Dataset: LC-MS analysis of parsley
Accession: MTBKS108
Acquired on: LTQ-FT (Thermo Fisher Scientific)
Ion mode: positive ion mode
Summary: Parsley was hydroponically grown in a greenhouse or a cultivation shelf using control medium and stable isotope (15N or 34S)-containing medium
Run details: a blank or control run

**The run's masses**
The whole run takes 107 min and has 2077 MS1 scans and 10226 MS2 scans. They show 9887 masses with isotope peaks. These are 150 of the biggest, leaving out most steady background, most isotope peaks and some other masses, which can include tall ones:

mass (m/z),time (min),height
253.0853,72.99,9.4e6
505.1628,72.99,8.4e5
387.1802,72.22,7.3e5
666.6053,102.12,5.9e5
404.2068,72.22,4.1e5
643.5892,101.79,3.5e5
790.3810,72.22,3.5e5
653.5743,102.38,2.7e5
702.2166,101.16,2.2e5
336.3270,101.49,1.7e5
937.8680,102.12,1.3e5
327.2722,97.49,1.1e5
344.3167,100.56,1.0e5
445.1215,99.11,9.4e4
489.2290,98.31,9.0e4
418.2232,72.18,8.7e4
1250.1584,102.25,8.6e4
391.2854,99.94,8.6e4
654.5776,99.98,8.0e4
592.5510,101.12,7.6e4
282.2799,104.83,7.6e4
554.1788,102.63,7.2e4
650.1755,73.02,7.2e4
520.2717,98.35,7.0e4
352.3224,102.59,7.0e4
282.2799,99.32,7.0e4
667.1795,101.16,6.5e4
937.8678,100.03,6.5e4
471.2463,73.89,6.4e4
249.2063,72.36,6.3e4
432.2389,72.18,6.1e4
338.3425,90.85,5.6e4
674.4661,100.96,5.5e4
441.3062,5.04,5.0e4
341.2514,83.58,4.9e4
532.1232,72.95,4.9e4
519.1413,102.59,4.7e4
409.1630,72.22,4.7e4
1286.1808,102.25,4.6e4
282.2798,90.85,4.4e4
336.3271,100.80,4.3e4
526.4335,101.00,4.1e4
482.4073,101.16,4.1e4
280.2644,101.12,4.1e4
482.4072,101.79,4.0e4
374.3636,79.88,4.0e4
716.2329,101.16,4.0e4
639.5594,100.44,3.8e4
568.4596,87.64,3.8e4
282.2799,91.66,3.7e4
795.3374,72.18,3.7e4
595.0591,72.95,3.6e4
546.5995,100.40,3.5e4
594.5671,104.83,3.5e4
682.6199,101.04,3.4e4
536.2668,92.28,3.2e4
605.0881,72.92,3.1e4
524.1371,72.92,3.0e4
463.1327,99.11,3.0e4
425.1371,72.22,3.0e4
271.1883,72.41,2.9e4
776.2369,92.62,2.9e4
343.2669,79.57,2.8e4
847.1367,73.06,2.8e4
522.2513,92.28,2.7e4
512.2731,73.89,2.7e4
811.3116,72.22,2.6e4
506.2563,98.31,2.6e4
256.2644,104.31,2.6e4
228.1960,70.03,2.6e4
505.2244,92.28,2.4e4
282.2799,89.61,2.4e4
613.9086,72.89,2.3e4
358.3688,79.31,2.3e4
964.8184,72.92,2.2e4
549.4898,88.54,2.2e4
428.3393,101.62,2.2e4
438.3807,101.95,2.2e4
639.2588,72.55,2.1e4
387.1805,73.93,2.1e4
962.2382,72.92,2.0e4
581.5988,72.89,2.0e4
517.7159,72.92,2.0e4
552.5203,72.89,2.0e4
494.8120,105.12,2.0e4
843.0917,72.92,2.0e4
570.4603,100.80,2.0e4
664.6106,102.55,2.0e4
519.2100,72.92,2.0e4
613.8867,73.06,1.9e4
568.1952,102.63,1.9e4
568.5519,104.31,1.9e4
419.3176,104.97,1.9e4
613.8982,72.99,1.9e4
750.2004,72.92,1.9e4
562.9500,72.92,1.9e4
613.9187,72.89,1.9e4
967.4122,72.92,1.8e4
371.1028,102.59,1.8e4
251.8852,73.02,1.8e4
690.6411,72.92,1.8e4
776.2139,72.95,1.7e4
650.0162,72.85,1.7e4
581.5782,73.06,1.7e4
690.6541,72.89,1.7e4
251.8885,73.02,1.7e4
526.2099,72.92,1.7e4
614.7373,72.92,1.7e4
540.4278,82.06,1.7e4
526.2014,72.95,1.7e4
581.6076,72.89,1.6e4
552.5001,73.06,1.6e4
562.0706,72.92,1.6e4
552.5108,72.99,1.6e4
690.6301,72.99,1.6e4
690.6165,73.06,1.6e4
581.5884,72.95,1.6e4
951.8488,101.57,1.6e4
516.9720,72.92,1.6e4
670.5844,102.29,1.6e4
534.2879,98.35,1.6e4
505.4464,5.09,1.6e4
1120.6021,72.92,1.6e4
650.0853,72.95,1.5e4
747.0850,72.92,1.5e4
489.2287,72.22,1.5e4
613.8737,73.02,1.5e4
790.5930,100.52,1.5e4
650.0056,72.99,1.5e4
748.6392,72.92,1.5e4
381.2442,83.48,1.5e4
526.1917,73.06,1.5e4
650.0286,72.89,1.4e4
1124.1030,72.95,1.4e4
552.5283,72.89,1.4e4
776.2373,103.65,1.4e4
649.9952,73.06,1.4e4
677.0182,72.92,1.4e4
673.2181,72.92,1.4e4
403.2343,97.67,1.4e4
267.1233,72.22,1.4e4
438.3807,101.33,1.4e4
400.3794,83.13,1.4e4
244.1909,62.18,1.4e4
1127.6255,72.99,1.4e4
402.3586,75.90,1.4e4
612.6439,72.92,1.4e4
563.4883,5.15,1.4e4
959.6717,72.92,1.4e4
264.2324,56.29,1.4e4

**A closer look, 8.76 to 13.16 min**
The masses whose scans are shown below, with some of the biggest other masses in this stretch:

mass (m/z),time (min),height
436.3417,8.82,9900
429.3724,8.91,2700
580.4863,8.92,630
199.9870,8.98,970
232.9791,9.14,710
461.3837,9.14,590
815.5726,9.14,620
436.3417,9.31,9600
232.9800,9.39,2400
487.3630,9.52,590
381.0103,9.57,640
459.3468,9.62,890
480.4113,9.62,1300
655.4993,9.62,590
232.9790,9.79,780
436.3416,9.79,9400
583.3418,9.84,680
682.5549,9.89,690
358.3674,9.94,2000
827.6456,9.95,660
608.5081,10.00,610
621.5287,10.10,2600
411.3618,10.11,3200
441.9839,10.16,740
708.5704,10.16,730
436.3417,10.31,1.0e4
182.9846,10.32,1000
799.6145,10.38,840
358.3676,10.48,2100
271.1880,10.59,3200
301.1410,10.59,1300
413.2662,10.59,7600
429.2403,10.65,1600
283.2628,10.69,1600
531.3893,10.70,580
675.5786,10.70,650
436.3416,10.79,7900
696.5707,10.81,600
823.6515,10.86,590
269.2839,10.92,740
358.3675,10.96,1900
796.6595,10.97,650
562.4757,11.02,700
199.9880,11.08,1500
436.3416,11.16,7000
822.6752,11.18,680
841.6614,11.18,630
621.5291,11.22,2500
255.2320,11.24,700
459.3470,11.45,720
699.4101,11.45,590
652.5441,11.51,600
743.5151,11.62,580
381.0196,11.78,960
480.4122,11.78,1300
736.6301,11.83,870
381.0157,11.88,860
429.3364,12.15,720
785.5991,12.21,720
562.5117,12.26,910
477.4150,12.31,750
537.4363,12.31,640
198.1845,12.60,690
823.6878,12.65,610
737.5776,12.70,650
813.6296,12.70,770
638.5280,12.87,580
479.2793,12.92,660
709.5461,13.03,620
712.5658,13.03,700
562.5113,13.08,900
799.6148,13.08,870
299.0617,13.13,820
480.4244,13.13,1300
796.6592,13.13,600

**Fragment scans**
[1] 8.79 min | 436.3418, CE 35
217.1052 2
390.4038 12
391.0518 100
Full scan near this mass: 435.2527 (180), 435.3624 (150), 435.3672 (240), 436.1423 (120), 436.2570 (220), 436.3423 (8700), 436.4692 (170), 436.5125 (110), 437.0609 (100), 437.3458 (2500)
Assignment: Best ion formula, uncertain: C26H46NO4+. Much of the strong signal is not assigned to this ion.

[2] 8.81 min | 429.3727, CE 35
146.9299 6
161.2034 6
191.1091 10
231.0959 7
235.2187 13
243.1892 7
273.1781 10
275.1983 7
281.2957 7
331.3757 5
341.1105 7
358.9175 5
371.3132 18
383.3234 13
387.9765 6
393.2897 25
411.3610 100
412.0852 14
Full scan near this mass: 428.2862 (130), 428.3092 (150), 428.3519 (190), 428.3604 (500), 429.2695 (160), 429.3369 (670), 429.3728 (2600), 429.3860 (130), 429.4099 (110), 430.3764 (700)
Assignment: Best ion formula, uncertain: C29H49O2+. (p = 0.57)

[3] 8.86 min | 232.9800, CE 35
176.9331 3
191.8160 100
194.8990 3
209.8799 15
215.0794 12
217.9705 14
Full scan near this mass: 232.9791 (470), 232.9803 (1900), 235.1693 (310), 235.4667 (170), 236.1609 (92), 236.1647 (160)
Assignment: Reads as inorganic or metal-containing ion. (p = 0.80)

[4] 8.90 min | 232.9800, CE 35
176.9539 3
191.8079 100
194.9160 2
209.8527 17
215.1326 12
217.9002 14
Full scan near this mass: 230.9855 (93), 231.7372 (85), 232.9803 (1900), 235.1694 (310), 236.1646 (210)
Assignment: Reads as inorganic or metal-containing ion. (p = 0.80)

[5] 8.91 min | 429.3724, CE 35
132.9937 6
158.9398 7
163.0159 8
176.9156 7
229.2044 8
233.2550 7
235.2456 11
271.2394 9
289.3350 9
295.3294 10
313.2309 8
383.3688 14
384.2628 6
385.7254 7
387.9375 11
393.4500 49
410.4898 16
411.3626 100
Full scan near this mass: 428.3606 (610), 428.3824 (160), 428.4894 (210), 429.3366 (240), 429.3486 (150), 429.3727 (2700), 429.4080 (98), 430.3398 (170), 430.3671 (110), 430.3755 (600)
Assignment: Mass differences fit H2O to 411.3626. Assigned product ions: 411.3626 C29H47O+, 383.3688 C28H47+. Best ion formula, uncertain: C29H49O2+. (p = 0.65)

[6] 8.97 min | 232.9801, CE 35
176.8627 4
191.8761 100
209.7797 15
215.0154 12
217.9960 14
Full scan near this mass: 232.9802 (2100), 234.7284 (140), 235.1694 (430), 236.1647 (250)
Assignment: Reads as inorganic or metal-containing ion. (p = 0.80)

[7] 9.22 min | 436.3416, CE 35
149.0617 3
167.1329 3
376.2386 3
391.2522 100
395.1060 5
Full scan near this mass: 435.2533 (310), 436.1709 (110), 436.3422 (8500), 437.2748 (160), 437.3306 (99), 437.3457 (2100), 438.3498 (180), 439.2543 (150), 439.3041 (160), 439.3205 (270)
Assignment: Best ion formula, uncertain: C26H46NO4+. Much of the strong signal is not assigned to this ion.

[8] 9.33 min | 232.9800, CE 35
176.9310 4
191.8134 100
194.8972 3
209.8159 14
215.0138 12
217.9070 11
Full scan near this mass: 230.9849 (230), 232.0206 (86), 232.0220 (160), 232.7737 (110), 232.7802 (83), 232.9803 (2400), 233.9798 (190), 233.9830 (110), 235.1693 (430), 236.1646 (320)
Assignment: Reads as inorganic or metal-containing ion. This scan alone may not settle the call. (p = 0.78)

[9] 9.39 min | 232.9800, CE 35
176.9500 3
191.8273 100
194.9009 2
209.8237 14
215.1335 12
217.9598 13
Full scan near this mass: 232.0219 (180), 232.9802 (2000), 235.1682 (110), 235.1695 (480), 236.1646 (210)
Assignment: Reads as inorganic or metal-containing ion. This scan alone may not settle the call. (p = 0.78)

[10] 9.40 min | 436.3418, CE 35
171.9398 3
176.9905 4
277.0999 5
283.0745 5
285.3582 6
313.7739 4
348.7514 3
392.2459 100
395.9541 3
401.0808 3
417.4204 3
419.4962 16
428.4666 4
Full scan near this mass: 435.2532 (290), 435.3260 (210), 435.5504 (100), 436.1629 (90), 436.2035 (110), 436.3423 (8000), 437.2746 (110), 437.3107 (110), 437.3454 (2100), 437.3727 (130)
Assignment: Best ion formula, uncertain: C26H46NO4+. Much of the strong signal is not assigned to this ion.

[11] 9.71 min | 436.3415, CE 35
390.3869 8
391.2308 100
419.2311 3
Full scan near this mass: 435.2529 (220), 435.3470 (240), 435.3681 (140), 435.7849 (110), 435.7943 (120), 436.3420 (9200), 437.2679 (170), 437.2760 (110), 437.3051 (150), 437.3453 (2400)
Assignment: Best ion formula, uncertain: C26H46NO4+. Much of the strong signal is not assigned to this ion.

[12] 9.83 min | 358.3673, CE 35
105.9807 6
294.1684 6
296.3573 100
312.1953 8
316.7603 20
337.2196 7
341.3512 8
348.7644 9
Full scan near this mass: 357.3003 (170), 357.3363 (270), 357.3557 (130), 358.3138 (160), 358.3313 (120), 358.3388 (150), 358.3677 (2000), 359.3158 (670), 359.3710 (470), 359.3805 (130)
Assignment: Best ion formula, uncertain: C22H48NO2+. Much of the strong signal is not assigned to this ion.

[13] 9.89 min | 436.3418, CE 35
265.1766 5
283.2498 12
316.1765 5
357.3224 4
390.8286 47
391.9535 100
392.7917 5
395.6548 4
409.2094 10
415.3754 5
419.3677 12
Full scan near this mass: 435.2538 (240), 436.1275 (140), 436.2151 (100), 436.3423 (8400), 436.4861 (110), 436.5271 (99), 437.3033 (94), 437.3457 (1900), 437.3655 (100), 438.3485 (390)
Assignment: Best ion formula, uncertain: C26H46NO4+. Much of the strong signal is not assigned to this ion.

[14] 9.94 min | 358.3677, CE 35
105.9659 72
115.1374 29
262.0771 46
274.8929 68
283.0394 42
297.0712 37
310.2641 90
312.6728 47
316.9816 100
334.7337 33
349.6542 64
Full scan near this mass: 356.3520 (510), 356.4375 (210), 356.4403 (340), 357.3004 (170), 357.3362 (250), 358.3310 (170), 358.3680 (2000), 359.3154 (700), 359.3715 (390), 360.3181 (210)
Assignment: Best ion formula, uncertain: C22H48NO2+. Much of the strong signal is not assigned to this ion.

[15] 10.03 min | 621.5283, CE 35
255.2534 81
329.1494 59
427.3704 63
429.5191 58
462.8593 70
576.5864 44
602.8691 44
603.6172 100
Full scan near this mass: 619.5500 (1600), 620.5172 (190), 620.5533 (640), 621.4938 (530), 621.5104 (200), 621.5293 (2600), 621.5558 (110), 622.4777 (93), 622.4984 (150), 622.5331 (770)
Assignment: Reads as inorganic or metal-containing ion. (p = 0.65)

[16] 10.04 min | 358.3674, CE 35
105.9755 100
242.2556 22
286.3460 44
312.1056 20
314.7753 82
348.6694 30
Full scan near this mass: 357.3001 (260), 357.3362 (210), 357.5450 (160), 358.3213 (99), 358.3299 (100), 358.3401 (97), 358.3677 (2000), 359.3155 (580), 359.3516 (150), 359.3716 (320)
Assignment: Best ion formula, uncertain: C22H48NO2+. Much of the strong signal is not assigned to this ion.

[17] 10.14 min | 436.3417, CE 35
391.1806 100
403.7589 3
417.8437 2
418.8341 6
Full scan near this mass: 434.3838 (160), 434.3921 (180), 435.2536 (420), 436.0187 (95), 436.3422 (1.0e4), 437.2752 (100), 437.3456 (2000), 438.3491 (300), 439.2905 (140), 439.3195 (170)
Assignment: Best ion formula, uncertain: C26H46NO4+. Much of the strong signal is not assigned to this ion.

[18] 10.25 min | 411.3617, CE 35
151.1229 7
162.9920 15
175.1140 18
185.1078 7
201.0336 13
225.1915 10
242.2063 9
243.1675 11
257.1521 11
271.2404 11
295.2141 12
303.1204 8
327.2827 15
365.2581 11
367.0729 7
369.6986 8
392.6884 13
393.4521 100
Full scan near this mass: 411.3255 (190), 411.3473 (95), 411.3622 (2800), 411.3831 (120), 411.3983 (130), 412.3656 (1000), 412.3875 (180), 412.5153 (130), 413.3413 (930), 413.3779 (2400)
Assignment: Not annotated.

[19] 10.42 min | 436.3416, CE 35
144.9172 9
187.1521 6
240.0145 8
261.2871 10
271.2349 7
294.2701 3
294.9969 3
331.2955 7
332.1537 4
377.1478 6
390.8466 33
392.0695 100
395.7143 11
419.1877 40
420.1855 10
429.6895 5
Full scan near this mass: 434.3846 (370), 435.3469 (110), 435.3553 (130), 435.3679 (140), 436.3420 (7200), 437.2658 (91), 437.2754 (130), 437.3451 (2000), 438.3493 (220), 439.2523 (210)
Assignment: Best ion formula, uncertain: C26H46NO4+. Much of the strong signal is not assigned to this ion.

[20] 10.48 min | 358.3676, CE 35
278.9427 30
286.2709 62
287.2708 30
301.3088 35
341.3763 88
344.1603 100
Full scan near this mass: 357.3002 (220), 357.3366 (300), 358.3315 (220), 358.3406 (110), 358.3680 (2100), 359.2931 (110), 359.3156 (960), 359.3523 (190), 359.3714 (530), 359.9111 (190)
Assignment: Best ion formula, uncertain: C22H48NO2+. Much of the strong signal is not assigned to this ion.

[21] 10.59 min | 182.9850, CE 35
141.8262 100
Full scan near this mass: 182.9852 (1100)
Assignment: Reads as inorganic or metal-containing ion. This scan alone may not settle the call. (p = 0.78)

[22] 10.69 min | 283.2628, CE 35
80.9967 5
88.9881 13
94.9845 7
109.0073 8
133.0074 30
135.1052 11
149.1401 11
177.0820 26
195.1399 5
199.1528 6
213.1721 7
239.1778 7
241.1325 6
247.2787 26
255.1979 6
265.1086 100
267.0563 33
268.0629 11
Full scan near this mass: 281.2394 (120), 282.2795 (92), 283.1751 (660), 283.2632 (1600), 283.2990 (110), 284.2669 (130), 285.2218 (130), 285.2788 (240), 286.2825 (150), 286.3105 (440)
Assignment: Best ion formula, uncertain: C18H35O2+. Much of the strong signal is not assigned to this ion.

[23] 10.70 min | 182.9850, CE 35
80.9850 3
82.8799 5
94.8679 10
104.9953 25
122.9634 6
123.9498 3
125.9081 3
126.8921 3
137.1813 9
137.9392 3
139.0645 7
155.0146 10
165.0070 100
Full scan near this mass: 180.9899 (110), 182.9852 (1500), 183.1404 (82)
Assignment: Reads as inorganic or metal-containing ion. This scan alone may not settle the call. (p = 0.78)

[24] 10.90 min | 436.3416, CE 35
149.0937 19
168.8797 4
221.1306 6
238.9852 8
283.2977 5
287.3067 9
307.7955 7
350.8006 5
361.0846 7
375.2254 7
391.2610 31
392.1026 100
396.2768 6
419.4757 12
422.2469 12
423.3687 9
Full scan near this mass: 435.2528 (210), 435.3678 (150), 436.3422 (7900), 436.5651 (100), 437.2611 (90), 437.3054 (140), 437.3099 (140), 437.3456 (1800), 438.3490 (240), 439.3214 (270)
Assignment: Best ion formula, uncertain: C26H46NO4+. Much of the strong signal is not assigned to this ion.

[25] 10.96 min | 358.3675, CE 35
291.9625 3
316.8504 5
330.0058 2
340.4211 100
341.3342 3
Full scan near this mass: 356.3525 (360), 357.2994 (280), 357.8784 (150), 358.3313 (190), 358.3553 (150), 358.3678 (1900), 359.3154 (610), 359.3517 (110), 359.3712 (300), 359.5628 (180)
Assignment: Best ion formula, uncertain: C22H48NO2+. Much of the strong signal is not assigned to this ion.

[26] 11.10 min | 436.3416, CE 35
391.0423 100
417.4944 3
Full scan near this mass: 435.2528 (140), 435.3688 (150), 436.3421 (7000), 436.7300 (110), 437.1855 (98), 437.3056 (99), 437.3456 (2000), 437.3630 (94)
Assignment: Best ion formula, uncertain: C26H46NO4+. Much of the strong signal is not assigned to this ion.

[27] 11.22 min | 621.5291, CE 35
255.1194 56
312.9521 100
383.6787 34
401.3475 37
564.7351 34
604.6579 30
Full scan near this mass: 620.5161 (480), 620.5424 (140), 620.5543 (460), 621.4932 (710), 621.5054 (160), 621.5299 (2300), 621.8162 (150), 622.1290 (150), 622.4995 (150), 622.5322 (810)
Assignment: Reads as inorganic or metal-containing ion. (p = 0.65)

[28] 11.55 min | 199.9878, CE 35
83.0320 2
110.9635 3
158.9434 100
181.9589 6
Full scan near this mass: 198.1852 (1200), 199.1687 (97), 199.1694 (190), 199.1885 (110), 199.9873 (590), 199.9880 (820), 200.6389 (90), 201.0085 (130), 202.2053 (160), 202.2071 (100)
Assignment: Reads as inorganic or metal-containing ion. (p = 0.65) The spectrum may be mixed.

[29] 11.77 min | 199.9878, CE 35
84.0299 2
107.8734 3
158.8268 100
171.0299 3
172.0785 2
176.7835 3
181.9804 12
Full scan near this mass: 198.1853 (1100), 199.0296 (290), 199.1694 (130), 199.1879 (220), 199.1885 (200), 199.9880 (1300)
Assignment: Reads as inorganic or metal-containing ion. (p = 0.65)

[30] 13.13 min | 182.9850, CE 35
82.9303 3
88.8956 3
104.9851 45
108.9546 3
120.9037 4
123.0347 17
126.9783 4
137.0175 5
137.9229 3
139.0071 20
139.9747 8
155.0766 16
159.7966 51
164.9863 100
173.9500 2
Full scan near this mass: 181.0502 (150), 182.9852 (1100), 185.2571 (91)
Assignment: Reads as inorganic or metal-containing ion. (p = 0.65)

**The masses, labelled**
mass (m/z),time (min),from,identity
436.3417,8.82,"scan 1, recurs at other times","tentatively C26H46NO4+ (the spectrum may be mixed) (perhaps background, or a peak's tail)"
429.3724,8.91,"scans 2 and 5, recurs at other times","tentatively C29H49O2+ (perhaps background, or a peak's tail)"
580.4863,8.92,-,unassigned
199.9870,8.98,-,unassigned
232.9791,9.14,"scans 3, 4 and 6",probably an inorganic or metal-containing ion
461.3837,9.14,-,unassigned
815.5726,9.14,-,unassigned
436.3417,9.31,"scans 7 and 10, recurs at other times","tentatively C26H46NO4+ (the spectrum may be mixed) (perhaps background, or a peak's tail)"
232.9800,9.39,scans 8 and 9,probably an inorganic or metal-containing ion
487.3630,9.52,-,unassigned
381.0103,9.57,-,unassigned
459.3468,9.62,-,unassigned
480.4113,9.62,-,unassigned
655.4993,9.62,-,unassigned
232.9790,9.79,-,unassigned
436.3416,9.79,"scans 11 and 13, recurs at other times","tentatively C26H46NO4+ (the spectrum may be mixed) (perhaps background, or a peak's tail)"
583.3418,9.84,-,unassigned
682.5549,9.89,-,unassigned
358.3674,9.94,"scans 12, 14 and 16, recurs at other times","tentatively C22H48NO2+ (the spectrum may be mixed) (perhaps background, or a peak's tail)"
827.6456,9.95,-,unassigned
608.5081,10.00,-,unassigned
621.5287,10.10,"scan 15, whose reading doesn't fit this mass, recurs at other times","unassigned (perhaps background, or a peak's tail)"
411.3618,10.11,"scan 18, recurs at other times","unassigned (perhaps background, or a peak's tail)"
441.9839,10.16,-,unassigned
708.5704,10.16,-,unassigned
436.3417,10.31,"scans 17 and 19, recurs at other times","tentatively C26H46NO4+ (the spectrum may be mixed) (perhaps background, or a peak's tail)"
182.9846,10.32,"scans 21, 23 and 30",probably an inorganic or metal-containing ion
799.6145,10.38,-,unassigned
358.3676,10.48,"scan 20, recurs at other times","tentatively C22H48NO2+ (the spectrum may be mixed) (perhaps background, or a peak's tail)"
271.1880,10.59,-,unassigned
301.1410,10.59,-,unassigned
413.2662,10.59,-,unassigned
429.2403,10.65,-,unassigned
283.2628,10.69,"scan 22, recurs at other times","tentatively C18H35O2+ (the spectrum may be mixed) (perhaps background, or a peak's tail)"
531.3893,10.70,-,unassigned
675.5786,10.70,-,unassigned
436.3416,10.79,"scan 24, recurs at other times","tentatively C26H46NO4+ (the spectrum may be mixed) (perhaps background, or a peak's tail)"
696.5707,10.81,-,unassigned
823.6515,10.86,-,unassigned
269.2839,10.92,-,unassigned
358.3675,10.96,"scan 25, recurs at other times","tentatively C22H48NO2+ (the spectrum may be mixed) (perhaps background, or a peak's tail)"
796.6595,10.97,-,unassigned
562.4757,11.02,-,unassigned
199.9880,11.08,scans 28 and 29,probably an inorganic or metal-containing ion
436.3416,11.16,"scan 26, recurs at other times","tentatively C26H46NO4+ (the spectrum may be mixed) (perhaps background, or a peak's tail)"
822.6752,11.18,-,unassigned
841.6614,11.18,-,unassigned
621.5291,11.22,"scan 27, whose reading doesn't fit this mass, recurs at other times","unassigned (perhaps background, or a peak's tail)"
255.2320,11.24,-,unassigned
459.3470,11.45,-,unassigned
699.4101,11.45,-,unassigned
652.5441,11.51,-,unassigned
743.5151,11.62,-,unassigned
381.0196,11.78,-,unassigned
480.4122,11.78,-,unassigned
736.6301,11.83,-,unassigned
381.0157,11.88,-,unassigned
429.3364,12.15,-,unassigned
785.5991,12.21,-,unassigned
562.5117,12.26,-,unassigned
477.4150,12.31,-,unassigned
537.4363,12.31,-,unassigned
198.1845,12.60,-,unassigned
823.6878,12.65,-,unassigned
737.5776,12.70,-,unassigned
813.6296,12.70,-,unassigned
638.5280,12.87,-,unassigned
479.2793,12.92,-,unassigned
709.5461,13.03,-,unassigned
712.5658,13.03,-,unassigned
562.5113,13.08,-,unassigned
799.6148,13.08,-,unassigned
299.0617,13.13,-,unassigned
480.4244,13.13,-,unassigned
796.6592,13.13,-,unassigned